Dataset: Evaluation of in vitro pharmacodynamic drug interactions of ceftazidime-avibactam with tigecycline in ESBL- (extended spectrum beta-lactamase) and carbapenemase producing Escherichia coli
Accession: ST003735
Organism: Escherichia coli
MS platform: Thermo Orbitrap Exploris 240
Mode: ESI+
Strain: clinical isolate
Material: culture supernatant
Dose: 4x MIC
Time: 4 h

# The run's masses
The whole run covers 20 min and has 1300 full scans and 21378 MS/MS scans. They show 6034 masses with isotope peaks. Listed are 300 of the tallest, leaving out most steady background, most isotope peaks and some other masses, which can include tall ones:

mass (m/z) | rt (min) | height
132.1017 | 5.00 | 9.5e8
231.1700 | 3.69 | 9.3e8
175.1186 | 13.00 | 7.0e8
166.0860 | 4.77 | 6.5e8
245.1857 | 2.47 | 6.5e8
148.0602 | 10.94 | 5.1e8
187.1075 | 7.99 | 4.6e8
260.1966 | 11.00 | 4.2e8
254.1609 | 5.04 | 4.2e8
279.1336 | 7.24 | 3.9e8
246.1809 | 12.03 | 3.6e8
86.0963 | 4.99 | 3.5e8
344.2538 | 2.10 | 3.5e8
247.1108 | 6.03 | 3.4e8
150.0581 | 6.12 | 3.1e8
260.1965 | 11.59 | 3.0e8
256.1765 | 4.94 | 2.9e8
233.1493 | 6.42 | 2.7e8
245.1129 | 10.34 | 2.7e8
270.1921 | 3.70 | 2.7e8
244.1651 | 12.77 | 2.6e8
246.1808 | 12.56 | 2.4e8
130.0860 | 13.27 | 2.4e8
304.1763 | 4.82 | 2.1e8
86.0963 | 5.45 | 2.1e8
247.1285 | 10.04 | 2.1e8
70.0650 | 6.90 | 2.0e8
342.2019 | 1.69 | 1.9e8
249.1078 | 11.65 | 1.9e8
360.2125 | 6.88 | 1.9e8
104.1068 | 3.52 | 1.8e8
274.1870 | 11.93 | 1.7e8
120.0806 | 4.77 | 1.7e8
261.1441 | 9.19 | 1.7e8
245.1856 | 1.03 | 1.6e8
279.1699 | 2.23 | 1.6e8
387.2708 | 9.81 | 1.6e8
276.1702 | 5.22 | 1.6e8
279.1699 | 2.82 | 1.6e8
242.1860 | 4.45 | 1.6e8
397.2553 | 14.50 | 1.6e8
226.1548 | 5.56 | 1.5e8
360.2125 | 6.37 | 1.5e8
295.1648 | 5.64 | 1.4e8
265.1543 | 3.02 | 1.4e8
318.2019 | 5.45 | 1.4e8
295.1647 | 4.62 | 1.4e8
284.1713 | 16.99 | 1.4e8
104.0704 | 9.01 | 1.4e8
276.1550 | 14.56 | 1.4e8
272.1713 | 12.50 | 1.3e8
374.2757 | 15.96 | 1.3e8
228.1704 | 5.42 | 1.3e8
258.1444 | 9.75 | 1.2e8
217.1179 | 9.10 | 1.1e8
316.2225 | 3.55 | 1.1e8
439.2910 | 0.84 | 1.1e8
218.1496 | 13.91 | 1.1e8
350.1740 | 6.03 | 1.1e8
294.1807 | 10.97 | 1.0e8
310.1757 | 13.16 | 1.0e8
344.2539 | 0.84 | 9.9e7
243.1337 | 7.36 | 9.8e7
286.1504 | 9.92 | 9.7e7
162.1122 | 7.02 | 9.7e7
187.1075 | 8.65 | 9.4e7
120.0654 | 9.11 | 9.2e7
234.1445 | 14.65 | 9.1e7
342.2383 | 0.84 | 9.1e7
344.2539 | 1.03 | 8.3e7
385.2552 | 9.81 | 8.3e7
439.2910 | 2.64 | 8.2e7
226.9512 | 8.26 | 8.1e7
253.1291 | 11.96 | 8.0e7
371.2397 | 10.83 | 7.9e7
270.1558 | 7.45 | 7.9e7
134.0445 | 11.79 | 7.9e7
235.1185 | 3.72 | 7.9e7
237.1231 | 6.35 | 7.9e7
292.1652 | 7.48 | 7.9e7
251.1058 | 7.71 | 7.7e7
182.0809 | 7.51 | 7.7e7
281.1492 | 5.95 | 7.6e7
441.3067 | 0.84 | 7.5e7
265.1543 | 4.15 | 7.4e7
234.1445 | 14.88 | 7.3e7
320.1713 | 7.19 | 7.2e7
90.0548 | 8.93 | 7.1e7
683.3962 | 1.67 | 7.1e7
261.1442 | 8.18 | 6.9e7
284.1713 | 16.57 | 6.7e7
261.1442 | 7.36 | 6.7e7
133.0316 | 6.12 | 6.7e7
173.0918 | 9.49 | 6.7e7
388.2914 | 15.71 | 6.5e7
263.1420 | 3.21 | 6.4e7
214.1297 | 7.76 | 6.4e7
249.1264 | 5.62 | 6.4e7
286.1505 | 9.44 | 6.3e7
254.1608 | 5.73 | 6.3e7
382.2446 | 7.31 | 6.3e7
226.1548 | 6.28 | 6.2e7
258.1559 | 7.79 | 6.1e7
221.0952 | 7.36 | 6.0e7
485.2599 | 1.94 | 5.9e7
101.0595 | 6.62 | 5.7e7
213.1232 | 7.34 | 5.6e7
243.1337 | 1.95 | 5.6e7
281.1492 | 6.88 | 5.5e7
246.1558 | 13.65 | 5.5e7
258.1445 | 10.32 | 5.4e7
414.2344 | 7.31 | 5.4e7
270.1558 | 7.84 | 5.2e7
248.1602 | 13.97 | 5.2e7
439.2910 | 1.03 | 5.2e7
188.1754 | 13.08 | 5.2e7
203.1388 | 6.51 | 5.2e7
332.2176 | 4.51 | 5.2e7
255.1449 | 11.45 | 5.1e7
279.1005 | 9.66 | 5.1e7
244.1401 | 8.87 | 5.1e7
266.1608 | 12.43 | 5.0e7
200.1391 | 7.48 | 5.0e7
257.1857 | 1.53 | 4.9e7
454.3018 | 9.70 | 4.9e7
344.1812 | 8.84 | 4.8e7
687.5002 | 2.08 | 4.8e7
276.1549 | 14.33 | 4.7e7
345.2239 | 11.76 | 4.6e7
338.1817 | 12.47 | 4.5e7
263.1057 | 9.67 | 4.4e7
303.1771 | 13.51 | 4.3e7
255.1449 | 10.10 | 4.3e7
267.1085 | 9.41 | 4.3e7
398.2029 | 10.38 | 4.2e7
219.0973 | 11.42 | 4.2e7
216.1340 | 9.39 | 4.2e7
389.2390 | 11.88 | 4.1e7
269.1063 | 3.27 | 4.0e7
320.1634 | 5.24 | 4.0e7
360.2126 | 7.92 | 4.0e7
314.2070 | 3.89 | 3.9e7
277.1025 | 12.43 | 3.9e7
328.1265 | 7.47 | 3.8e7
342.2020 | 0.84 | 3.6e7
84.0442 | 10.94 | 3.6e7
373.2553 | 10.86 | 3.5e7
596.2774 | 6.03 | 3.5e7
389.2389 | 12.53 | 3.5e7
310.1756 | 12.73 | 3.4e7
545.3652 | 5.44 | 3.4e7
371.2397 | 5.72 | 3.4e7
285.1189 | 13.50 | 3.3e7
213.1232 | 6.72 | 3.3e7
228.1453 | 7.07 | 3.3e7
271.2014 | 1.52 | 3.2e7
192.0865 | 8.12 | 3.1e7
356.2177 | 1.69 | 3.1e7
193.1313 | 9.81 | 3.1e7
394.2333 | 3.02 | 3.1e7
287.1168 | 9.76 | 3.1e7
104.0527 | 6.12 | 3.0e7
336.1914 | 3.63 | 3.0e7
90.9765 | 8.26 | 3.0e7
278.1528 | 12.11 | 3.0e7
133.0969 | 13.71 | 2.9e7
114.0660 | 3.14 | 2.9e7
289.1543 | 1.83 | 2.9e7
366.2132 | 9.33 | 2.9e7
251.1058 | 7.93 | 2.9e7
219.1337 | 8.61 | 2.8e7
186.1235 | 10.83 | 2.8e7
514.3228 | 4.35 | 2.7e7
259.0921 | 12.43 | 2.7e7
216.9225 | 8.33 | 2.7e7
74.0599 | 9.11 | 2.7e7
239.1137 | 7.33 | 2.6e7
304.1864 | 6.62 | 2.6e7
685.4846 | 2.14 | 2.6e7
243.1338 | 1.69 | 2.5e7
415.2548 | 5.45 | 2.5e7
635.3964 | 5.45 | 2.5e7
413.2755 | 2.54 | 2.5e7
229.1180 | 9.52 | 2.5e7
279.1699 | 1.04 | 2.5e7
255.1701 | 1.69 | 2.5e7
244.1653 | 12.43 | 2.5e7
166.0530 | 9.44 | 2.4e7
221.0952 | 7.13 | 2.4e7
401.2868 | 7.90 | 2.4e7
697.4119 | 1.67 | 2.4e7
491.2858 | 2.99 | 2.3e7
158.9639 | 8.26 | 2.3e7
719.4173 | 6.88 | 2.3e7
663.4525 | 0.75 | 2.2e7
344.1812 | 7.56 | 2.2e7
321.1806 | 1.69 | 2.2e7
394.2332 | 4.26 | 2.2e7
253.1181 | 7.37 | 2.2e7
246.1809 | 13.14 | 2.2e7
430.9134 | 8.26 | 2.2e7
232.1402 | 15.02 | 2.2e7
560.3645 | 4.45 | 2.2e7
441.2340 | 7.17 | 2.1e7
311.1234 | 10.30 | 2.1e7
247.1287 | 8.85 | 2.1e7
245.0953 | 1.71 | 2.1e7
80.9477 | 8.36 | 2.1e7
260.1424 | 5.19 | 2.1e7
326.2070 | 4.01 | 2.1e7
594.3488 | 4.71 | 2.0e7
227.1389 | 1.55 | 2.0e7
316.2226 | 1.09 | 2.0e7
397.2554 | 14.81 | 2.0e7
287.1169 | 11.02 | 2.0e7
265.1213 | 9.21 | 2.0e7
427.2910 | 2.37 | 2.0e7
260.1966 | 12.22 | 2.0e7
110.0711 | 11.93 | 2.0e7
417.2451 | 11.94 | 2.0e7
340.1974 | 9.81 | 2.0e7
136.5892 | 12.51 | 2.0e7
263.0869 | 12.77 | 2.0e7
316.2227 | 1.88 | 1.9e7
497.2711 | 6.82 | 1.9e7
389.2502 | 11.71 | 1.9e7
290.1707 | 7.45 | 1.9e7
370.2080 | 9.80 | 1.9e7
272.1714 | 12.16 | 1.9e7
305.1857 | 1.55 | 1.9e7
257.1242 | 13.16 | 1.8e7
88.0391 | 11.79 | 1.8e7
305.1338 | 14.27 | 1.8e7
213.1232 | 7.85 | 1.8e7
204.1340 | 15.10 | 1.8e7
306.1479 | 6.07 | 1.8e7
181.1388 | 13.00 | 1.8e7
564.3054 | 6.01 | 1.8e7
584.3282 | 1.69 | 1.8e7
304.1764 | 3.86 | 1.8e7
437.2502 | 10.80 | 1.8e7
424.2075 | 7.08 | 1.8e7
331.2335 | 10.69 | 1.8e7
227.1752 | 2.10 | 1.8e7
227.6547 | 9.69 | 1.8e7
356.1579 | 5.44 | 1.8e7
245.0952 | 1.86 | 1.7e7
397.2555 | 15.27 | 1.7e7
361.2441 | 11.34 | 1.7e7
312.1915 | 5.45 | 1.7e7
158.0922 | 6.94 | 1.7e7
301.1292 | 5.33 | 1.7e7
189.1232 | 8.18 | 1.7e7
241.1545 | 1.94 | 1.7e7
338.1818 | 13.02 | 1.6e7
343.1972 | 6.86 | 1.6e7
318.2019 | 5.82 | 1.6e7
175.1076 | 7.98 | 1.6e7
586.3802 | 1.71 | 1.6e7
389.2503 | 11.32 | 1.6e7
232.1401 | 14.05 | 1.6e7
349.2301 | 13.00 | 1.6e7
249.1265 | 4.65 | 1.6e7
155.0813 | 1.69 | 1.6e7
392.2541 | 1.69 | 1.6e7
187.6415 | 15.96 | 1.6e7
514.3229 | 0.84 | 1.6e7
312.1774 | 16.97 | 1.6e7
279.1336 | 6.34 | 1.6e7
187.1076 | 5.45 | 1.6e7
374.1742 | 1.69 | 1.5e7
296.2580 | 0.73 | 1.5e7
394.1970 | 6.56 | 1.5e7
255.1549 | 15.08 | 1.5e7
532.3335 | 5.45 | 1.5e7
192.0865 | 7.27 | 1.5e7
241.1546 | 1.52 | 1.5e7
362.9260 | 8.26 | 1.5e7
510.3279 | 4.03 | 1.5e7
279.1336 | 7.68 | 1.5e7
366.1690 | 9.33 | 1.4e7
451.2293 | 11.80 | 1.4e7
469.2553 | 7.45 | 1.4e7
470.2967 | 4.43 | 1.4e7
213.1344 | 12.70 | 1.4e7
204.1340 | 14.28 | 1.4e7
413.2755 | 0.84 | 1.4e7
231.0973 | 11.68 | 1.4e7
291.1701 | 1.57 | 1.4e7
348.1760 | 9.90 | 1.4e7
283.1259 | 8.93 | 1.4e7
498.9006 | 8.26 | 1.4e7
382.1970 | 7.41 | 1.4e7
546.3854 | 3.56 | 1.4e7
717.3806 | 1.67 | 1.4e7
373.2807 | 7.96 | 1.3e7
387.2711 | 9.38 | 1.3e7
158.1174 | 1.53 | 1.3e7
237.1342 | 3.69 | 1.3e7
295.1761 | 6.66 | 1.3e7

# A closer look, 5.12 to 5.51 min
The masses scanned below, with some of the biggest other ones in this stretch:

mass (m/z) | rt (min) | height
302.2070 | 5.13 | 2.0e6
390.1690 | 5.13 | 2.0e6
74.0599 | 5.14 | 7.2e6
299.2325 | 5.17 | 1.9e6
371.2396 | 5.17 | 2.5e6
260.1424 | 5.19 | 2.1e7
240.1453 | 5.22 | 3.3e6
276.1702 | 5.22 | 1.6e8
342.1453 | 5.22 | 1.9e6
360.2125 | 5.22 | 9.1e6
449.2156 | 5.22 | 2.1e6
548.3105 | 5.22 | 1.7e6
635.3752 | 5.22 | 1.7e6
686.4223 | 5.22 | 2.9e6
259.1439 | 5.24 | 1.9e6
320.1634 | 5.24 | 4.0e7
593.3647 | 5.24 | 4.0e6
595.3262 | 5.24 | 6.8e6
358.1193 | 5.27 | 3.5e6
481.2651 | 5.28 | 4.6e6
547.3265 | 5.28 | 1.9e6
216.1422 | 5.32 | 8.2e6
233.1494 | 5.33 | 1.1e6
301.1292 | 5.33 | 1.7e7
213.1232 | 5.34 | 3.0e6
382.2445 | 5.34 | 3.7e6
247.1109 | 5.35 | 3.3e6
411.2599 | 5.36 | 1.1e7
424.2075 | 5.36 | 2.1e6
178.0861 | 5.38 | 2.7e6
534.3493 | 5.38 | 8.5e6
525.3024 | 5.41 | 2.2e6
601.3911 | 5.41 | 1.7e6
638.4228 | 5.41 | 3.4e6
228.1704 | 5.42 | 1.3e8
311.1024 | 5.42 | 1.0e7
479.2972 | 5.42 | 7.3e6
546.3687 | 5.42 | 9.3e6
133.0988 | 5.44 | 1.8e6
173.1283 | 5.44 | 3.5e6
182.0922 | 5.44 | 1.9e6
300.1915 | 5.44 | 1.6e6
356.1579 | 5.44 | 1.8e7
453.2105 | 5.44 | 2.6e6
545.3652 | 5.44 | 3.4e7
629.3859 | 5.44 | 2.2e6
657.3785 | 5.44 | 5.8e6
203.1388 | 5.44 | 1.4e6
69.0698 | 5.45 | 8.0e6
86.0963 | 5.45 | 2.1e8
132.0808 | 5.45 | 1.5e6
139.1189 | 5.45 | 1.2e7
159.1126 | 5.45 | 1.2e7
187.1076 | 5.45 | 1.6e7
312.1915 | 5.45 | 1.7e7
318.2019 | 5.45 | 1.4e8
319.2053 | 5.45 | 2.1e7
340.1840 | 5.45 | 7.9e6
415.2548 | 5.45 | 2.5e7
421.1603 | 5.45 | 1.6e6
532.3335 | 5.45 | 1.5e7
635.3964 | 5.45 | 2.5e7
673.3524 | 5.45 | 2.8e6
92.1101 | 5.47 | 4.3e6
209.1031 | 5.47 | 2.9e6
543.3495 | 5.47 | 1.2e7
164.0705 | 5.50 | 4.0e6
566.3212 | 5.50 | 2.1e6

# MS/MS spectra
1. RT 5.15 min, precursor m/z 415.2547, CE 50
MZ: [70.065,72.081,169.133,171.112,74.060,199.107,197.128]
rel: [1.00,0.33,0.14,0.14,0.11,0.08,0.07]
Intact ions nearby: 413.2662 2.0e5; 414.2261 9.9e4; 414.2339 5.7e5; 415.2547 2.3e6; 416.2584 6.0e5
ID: Ion C19H35N4O6+, likely [M+H]+ of C19H34N4O6; structure open. Class: Polypeptides.
Peak assignments:
  m/z 199.107 C9H15N2O3+
  m/z 197.128 C10H17N2O2+
  m/z 171.112 C8H15N2O2+
  m/z 169.133 C9H17N2O+
  m/z 74.060 C3H8NO+
  m/z 72.081 C4H10N+
  m/z 70.065 C4H8N+
Possible structures for C19H34N4O6 [M+H]+ (probability):
  CC(C)C(NC(=O)C(NC(=O)C1CCCN1C(=O)C(N)C(C)O)C(C)C)C(=O)O (in silico), p=21%
  something else, p=79%

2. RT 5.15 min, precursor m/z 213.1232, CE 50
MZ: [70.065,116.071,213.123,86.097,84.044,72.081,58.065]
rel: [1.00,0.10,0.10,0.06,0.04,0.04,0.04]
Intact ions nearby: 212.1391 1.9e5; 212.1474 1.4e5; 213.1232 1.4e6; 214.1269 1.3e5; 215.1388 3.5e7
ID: The ion is C10H17N2O3+. Class: Carboxylic acids and derivatives. May be an in-source fragment.
Peak assignments:
  m/z 213.123 C10H17N2O3+ (precursor)
  m/z 116.071 C5H10NO2+ loss of C5H7NO
  m/z 86.097 C5H12N+
  m/z 84.044 C4H6NO+
  m/z 72.081 C4H10N+
  m/z 70.065 C4H8N+

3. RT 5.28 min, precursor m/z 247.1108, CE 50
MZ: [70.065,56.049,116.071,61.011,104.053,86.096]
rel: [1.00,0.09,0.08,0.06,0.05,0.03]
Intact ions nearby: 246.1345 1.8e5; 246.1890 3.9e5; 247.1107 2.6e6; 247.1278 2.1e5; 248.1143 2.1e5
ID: [M+H]+ of C10H18N2O3S; probably Methionylproline, CSCCC(N)C(=O)N1CCCC1C(=O)O or a near isomer. Class: Carboxylic acids and derivatives.
Peak assignments:
  m/z 116.071 C5H10NO2+
  m/z 104.053 C4H10NS+
  m/z 70.065 C4H8N+
  m/z 61.011 C2H5S+
  m/z 56.049 C3H6N+

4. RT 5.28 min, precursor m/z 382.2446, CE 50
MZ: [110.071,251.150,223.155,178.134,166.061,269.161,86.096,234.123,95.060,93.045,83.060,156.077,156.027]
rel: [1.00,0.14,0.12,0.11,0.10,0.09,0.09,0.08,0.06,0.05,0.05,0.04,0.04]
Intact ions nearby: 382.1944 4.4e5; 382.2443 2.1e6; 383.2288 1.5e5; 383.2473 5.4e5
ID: Ion C18H32N5O4+, likely [M+H]+ of C18H31N5O4; structure open. Class: Polypeptides.
Peak assignments:
  m/z 269.161 C12H21N4O3+
  m/z 251.150 C12H19N4O2+
  m/z 234.123 C12H16N3O2+
  m/z 223.155 C11H19N4O+
  m/z 178.134 C10H16N3+
  m/z 166.061 C7H8N3O2+
  m/z 156.077 C6H10N3O2+
  m/z 110.071 C5H8N3+
  m/z 95.060 C5H7N2+
  m/z 93.045 C5H5N2+
  m/z 86.096 C5H12N+
  m/z 83.060 C4H7N2+
Possible structures for C18H31N5O4 [M+H]+ (probability):
  CC(C)CC(N)C(=O)NC(Cc1cnc[nH]1)C(=O)NC(CC(C)C)C(=O)O, p=15%
  CCC(C)C(NC(=O)C(Cc1cnc[nH]1)NC(=O)C(N)CC(C)C)C(=O)O, p=9%
  CCC(C)C(N)C(=O)NC(Cc1cnc[nH]1)C(=O)NC(CC(C)C)C(=O)O, p=5%
  CCC(C)C(N)C(=O)NC(Cc1cnc[nH]1)C(=O)NC(C(=O)O)C(C)CC, p=4%
  something else, p=67%

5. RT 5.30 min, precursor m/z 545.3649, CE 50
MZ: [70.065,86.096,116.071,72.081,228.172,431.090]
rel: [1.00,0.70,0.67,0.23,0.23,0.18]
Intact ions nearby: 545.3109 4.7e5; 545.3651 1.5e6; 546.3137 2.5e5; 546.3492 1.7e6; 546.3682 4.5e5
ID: Low-mass fragments fit 116.071 C5H10NO2+, 86.096 C5H12N+, 72.081 C4H10N+, 70.065 C4H8N+. Commonly read as 86.096 (leucine or isoleucine immonium), 70.065 (proline immonium), though other structures fit.

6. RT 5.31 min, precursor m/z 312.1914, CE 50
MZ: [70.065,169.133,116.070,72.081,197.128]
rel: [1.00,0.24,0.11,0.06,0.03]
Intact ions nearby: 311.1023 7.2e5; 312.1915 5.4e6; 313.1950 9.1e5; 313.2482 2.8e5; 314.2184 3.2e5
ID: [M+H]+ of C15H25N3O4; a weak lead is Pro-Val-Pro, CC(C)C(NC(=O)C1CCCN1)C(=O)N1CCCC1C(=O)O or something close to it. Class: Carboxylic acids and derivatives.
Peak assignments:
  m/z 169.133 C9H17N2O+
  m/z 116.070 C5H10NO2+
  m/z 72.081 C4H10N+
  m/z 70.065 C4H8N+

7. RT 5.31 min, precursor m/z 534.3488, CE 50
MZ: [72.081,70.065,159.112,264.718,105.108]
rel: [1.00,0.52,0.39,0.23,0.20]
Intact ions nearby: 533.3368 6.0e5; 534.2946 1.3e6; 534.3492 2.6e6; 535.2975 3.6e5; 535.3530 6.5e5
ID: Low-mass fragments fit 159.112 C7H15N2O2+, 72.081 C4H10N+, 70.065 C4H8N+. Commonly read as 70.065 (proline immonium), though other structures fit.

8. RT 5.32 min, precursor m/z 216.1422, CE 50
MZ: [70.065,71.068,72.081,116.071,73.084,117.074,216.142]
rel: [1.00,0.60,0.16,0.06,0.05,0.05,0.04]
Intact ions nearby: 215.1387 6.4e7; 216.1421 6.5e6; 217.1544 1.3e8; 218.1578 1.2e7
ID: [M+H]+ of C10H18N2O3; probably H-Pro-Val-OH, CC(C)C(NC(=O)C1CCCN1)C(=O)O or a near isomer. Class: Carboxylic acids and derivatives. The selected precursor is its M+1 isotope peak.

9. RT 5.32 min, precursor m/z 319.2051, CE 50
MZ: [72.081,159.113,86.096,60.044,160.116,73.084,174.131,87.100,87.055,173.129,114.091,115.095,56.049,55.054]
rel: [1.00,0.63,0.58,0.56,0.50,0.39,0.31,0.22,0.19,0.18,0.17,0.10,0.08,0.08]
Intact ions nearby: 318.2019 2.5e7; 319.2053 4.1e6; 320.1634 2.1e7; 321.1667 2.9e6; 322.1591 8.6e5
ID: Ion C14H28N3O5+, likely [M+H]+ of C14H27N3O5; structure open. The selected precursor is its M+1 isotope peak.

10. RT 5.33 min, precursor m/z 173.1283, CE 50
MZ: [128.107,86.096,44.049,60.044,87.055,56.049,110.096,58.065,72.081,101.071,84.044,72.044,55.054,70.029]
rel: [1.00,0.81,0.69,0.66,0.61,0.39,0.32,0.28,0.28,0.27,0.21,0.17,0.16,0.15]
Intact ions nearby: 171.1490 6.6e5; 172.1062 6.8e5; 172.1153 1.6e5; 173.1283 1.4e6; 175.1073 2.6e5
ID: Ion C8H17N2O2+, likely [M+H]+ of C8H16N2O2; structure open.
Peak assignments:
  m/z 128.107 C7H14NO+ loss of CH3NO
  m/z 110.096 C7H12N+ loss of CH5NO2
  m/z 101.071 C4H9N2O+ loss of C4H8O
  m/z 87.055 C3H7N2O+ loss of C5H10O
  m/z 86.096 C5H12N+ loss of C3H5NO2
  m/z 84.044 C4H6NO+ loss of C4H11NO
  m/z 72.081 C4H10N+
  m/z 72.044 C3H6NO+
  m/z 70.029 C3H4NO+
  m/z 60.044 C2H6NO+
  m/z 58.065 C3H8N+
  m/z 56.049 C3H6N+
  m/z 55.054 C4H7+
  m/z 44.049 C2H6N+

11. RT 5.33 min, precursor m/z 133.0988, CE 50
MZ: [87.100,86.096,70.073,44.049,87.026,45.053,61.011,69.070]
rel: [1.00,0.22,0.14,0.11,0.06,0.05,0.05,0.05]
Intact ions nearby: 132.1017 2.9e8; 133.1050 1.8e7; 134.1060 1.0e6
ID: Low-mass fragments fit 86.096 C5H12N+, 44.049 C2H6N+. Commonly read as 86.096 (leucine or isoleucine immonium), though other structures fit. The spectrum may be mixed.

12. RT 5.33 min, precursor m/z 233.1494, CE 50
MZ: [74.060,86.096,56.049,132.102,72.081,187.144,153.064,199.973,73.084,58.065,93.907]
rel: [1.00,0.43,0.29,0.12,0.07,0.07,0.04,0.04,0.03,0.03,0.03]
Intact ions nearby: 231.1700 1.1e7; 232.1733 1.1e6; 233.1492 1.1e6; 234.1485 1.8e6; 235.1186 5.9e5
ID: Ion C10H21N2O4+, likely [M+H]+ of C10H20N2O4; structure open. Class: Carboxylic acids and derivatives.
Peak assignments:
  m/z 187.144 C9H19N2O2+ loss of CH2O2
  m/z 132.102 C6H14NO2+
  m/z 86.096 C5H12N+
  m/z 74.060 C3H8NO+
  m/z 72.081 C4H10N+
  m/z 56.049 C3H6N+

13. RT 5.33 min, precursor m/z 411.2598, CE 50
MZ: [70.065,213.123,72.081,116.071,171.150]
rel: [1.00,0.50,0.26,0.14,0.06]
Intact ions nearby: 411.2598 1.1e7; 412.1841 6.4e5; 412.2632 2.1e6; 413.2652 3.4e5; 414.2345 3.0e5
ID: [M+H]+ of C20H34N4O5; a weak lead is CC(C)C(N)C(=O)NC(C(=O)N1CCCC1C(=O)N1CCCC1C(=O)O)C(C)C or something close to it. Class: Polypeptides.
Peak assignments:
  m/z 213.123 C10H17N2O3+
  m/z 171.150 C9H19N2O+
  m/z 116.071 C5H10NO2+
  m/z 72.081 C4H10N+
  m/z 70.065 C4H8N+

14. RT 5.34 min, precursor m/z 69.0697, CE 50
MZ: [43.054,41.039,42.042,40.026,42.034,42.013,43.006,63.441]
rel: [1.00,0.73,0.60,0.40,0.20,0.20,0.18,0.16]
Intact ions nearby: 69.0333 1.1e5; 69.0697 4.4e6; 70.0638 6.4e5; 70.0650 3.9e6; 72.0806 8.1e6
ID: Ion formula probably C5H9+.

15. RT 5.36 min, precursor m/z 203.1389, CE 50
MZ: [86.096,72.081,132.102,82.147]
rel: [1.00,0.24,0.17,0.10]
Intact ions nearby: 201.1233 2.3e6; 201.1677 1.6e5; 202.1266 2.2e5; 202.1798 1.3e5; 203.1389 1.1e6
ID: Ion C9H19N2O3+, likely [M+H]+ of C9H18N2O3; structure open. Class: Carboxylic acids and derivatives.
Peak assignments:
  m/z 132.102 C6H14NO2+ loss of C3H5NO
  m/z 86.096 C5H12N+
  m/z 72.081 C4H10N+
Possible structures for C9H18N2O3 [M+H]+ (probability):
  Leu-ala, CC(C)CC(N)C(=O)NC(C)C(=O)O, p=29%
  Ala-Leu, CC(C)CC(NC(=O)C(C)N)C(=O)O, p=7%
  Ala-Ile, CCC(C)C(NC(=O)C(C)N)C(=O)O, p=6%
  something else, p=58%

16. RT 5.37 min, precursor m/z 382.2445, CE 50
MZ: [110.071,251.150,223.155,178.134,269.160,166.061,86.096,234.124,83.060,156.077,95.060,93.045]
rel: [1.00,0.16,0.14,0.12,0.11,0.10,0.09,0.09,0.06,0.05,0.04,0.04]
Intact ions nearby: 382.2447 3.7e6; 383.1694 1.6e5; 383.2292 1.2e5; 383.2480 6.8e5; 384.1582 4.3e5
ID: Ion C18H32N5O4+, likely [M+H]+ of C18H31N5O4; structure open. Class: Polypeptides.
Peak assignments:
  m/z 269.160 C12H21N4O3+
  m/z 251.150 C12H19N4O2+
  m/z 234.124 C12H16N3O2+
  m/z 223.155 C11H19N4O+
  m/z 178.134 C10H16N3+
  m/z 166.061 C7H8N3O2+
  m/z 156.077 C6H10N3O2+
  m/z 110.071 C5H8N3+
  m/z 95.060 C5H7N2+
  m/z 93.045 C5H5N2+
  m/z 86.096 C5H12N+
  m/z 83.060 C4H7N2+
Possible structures for C18H31N5O4 [M+H]+ (probability):
  CC(C)CC(N)C(=O)NC(Cc1cnc[nH]1)C(=O)NC(CC(C)C)C(=O)O, p=15%
  CCC(C)C(NC(=O)C(Cc1cnc[nH]1)NC(=O)C(N)CC(C)C)C(=O)O, p=9%
  CCC(C)C(N)C(=O)NC(Cc1cnc[nH]1)C(=O)NC(CC(C)C)C(=O)O, p=5%
  CCC(C)C(N)C(=O)NC(Cc1cnc[nH]1)C(=O)NC(C(=O)O)C(C)CC, p=4%
  something else, p=67%

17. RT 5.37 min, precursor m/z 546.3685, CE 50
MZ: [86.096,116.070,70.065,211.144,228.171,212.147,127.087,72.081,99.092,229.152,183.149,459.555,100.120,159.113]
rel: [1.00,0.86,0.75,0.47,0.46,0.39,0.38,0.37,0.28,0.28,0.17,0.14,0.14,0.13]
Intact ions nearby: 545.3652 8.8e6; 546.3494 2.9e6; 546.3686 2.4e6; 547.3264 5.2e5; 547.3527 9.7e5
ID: Low-mass fragments fit 159.113 C7H15N2O2+, 116.070 C5H10NO2+, 99.092 C5H11N2+, 86.096 C5H12N+, 72.081 C4H10N+, 70.065 C4H8N+. Commonly read as 86.096 (leucine or isoleucine immonium), 70.065 (proline immonium), though other structures fit. Ranked ion formulas (unconfirmed): C34H48N3O3+ 0.47. The spectrum may be mixed.

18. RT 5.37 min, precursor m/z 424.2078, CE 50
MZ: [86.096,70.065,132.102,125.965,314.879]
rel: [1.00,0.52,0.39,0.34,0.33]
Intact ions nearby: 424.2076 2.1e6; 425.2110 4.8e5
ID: Ion formula probably C20H30N3O7+. This scan alone may not settle the call.
Peak assignments:
  m/z 132.102 C6H14NO2+
  m/z 86.096 C5H12N+
  m/z 70.065 C4H8N+

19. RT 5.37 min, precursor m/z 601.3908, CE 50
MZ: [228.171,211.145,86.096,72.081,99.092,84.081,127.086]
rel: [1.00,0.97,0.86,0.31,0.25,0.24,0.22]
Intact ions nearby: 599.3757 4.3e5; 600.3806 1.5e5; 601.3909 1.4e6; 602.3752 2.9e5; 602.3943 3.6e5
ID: Low-mass fragments fit 127.086 C6H11N2O+, 99.092 C5H11N2+, 86.096 C5H12N+, 84.081 C5H10N+, 72.081 C4H10N+. Commonly read as 86.096 (leucine or isoleucine immonium), 84.081 (lysine or pipecolate immonium), though other structures fit.

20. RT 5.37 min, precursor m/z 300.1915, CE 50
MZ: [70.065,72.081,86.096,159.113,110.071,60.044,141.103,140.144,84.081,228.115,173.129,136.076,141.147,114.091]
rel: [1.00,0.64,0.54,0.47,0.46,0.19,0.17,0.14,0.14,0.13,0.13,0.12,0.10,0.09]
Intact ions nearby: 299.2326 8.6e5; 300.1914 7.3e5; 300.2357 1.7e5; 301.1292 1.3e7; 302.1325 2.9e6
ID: Low-mass fragments fit 159.113 C7H15N2O2+, 140.144 C9H18N+, 136.076 C8H10NO+, 114.091 C6H12NO+, 110.071 C5H8N3+, 86.096 C5H12N+, 84.081 C5H10N+, 72.081 C4H10N+, 70.065 C4H8N+, 60.044 C2H6NO+. Commonly read as 110.071 (histidine immonium), 86.096 (leucine or isoleucine immonium), 70.065 (proline immonium), though other structures fit.

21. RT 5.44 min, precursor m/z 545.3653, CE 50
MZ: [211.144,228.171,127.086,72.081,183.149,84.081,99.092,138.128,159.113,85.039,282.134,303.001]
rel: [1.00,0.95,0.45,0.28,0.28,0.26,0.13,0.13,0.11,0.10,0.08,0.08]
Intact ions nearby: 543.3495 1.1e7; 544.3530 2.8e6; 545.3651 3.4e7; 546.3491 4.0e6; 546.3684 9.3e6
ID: Low-mass fragments fit 159.113 C7H15N2O2+, 138.128 C9H16N+, 127.086 C6H11N2O+, 85.039 C3H5N2O+, 84.081 C5H10N+, 72.081 C4H10N+. Commonly read as 84.081 (lysine or pipecolate immonium), though other structures fit. Ranked ion formulas (unconfirmed): C25H49N6O7+ 0.15.

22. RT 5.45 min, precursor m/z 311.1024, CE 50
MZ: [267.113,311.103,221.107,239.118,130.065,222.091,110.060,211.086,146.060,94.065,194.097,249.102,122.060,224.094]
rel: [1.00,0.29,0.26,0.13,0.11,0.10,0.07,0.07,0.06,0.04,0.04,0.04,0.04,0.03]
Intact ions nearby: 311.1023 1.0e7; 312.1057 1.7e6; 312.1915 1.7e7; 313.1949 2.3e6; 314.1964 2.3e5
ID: Ion C17H15N2O4+, likely [M+H]+ of C17H14N2O4; structure open.
Peak assignments:
  m/z 311.103 C17H15N2O4+ (precursor)
  m/z 267.113 C16H15N2O2+ loss of CO2
  m/z 239.118 C15H15N2O+ loss of C2O3
  m/z 222.091 C15H12NO+ loss of C2H3NO3
  m/z 221.107 C15H13N2+ loss of C2H2O4
  m/z 211.086 C13H11N2O+
  m/z 146.060 C9H8NO+
  m/z 130.065 C9H8N+
  m/z 110.060 C6H8NO+
  m/z 94.065 C6H8N+

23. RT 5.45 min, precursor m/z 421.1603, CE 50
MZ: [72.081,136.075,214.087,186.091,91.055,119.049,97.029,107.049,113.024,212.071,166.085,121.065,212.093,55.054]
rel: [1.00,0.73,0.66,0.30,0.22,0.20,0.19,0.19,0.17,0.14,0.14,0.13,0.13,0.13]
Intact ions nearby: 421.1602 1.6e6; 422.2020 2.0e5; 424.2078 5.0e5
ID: Low-mass fragments fit 136.075 C8H10NO+, 121.065 C8H9O+, 107.049 C7H7O+, 97.029 C5H5O2+, 91.055 C7H7+, 72.081 C4H10N+, 55.054 C4H7+. Commonly read as 136.075 (tyrosine immonium), 91.055 (benzyl or tropylium), though other structures fit.

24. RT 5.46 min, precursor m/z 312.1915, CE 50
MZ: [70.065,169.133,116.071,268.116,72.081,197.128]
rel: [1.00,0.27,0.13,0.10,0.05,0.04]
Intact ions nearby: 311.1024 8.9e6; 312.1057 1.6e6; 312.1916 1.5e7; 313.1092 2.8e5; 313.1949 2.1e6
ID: [M+H]+ of C15H25N3O4; a weak lead is Pro-Val-Pro, CC(C)C(NC(=O)C1CCCN1)C(=O)N1CCCC1C(=O)O or something close to it. Class: Carboxylic acids and derivatives.
Peak assignments:
  m/z 197.128 C10H17N2O2+
  m/z 169.133 C9H17N2O+
  m/z 116.071 C5H10NO2+
  m/z 72.081 C4H10N+
  m/z 70.065 C4H8N+

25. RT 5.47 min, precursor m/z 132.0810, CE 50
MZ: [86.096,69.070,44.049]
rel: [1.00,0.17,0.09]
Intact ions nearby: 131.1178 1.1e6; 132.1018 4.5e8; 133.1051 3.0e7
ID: Ion formula probably C9H10N+. May be an in-source fragment. Much of the strong signal is not assigned to this ion. The spectrum may be mixed.

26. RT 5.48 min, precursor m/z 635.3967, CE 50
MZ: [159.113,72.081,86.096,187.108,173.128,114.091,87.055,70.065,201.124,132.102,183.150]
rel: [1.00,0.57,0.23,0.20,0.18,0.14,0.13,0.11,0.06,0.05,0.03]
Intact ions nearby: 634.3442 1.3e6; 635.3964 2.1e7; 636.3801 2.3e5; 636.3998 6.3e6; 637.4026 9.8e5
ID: Ion C28H55N6O10+, likely [2M+H]+ of C14H27N3O5; structure open. Another ion of the same compound would help confirm this.
Peak assignments:
  m/z 201.124 C9H17N2O3+
  m/z 187.108 C8H15N2O3+
  m/z 173.128 C8H17N2O2+
  m/z 159.113 C7H15N2O2+
  m/z 132.102 C6H14NO2+
  m/z 114.091 C6H12NO+
  m/z 87.055 C3H7N2O+
  m/z 86.096 C5H12N+
  m/z 72.081 C4H10N+
  m/z 70.065 C4H8N+

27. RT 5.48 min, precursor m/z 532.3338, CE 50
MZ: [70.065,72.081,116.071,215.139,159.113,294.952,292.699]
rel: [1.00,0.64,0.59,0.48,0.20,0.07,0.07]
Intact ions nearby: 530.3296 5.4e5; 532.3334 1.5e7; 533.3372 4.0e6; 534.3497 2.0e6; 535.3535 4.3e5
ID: Low-mass fragments fit 159.113 C7H15N2O2+, 116.071 C5H10NO2+, 72.081 C4H10N+, 70.065 C4H8N+. Commonly read as 70.065 (proline immonium), though other structures fit. Ranked ion formulas (unconfirmed): C24H46N5O8+ 0.09.

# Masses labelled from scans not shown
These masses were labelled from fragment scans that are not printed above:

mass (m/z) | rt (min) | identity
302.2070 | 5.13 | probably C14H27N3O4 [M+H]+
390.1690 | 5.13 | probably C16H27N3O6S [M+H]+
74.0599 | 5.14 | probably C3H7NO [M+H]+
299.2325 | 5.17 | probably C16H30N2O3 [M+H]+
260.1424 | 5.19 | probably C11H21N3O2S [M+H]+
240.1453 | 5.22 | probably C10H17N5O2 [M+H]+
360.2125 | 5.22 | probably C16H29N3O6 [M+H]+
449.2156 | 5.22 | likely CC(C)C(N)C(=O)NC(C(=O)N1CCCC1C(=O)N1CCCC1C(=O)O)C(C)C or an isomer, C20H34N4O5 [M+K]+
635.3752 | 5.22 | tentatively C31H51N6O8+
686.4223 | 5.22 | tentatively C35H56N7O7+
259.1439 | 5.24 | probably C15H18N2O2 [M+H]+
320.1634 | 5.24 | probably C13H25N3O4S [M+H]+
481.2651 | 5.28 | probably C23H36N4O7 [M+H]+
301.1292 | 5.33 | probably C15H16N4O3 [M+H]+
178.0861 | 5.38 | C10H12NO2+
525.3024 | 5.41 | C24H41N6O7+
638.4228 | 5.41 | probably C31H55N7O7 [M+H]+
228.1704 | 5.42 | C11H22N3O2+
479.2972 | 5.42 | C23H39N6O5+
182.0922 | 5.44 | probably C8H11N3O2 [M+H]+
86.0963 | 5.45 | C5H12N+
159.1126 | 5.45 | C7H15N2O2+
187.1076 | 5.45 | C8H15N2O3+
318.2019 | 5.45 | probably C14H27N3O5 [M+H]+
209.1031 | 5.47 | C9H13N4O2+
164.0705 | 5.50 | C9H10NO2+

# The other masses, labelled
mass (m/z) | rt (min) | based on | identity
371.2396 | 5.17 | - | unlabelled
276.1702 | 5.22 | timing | probably [M+NH4]+ of the molecule that gives 259.1439 (C15H18N2O2)
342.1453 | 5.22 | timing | probably [M+Na]+ of the molecule that gives 320.1634 (C13H25N3O4S)
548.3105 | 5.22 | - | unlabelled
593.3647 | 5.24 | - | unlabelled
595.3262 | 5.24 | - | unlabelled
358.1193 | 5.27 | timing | probably [M+K]+ of the molecule that gives 320.1634 (C13H25N3O4S)
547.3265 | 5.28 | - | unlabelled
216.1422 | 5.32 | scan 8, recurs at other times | perhaps an isotope peak of C10H19N2O3+ (perhaps background, or a peak's tail)
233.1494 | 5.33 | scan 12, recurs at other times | probably C10H20N2O4 [M+H]+ (perhaps background, or a peak's tail)
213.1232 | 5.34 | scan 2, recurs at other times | C10H17N2O3+ (perhaps background, or a peak's tail)
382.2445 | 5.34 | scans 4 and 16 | probably C18H31N5O4 [M+H]+
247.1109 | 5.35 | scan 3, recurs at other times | likely Methionylproline or an isomer, C10H18N2O3S [M+H]+ (perhaps background, or a peak's tail)
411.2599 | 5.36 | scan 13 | tentatively CC(C)C(N)C(=O)NC(C(=O)N1CCCC1C(=O)N1CCCC1C(=O)O)C(C)C or an isomer, C20H34N4O5 [M+H]+
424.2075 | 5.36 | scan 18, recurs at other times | tentatively C20H30N3O7+ (perhaps background, or a peak's tail)
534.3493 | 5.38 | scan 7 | unlabelled
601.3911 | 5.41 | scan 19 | unlabelled
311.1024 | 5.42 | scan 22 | probably C17H14N2O4 [M+H]+
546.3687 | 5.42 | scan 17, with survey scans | probably an isotope peak of 545.3652
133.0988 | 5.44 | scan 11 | unlabelled
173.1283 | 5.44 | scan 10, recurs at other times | probably C8H16N2O2 [M+H]+ (perhaps background, or a peak's tail)
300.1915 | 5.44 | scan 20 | unlabelled
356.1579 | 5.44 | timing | probably [M+K]+ of the molecule that gives 318.2019 (C14H27N3O5)
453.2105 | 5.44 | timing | probably [M+K]+ of the molecule that gives 415.2548 (C19H34N4O6)
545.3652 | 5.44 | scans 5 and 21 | unlabelled
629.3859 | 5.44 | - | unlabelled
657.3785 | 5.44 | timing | probably [2M+Na]+ of the molecule that gives 318.2019 (C14H27N3O5)
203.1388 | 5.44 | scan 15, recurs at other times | probably C9H18N2O3 [M+H]+ (perhaps background, or a peak's tail)
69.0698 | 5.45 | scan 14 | tentatively C5H9+
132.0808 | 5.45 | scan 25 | tentatively C9H10N+ (the spectrum may be mixed)
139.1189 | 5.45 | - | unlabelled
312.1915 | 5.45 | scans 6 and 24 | tentatively Pro-Val-Pro or an isomer, C15H25N3O4 [M+H]+
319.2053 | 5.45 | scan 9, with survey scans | probably an isotope peak of 318.2019
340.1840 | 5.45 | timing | probably [M+Na]+ of the molecule that gives 318.2019 (C14H27N3O5)
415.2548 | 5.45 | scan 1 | probably C19H34N4O6 [M+H]+
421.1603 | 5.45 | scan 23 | unlabelled
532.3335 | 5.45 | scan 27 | unlabelled
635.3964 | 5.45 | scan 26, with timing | probably [2M+H]+ of the molecule that gives 318.2019 (C14H27N3O5)
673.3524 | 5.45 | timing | probably [2M+K]+ of the molecule that gives 318.2019 (C14H27N3O5)
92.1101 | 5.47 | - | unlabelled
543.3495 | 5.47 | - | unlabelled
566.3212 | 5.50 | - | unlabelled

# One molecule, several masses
- At 5.24 min, 3 masses probably come from one molecule, C13H25N3O4S: 320.1634 [M+H]+, 342.1453 [M+Na]+ and 358.1193 [M+K]+.
- At 5.24 min, 2 masses probably come from one molecule, C15H18N2O2: 259.1439 [M+H]+ and 276.1702 [M+NH4]+.
- At 5.45 min, 2 masses probably come from one molecule, C19H34N4O6: 415.2548 [M+H]+ and 453.2105 [M+K]+.
- At 5.45 min, 6 masses probably come from one molecule, C14H27N3O5: 318.2019 [M+H]+, 340.1840 [M+Na]+, 356.1579 [M+K]+, 635.3964 [2M+H]+, 657.3785 [2M+Na]+ and 673.3524 [2M+K]+.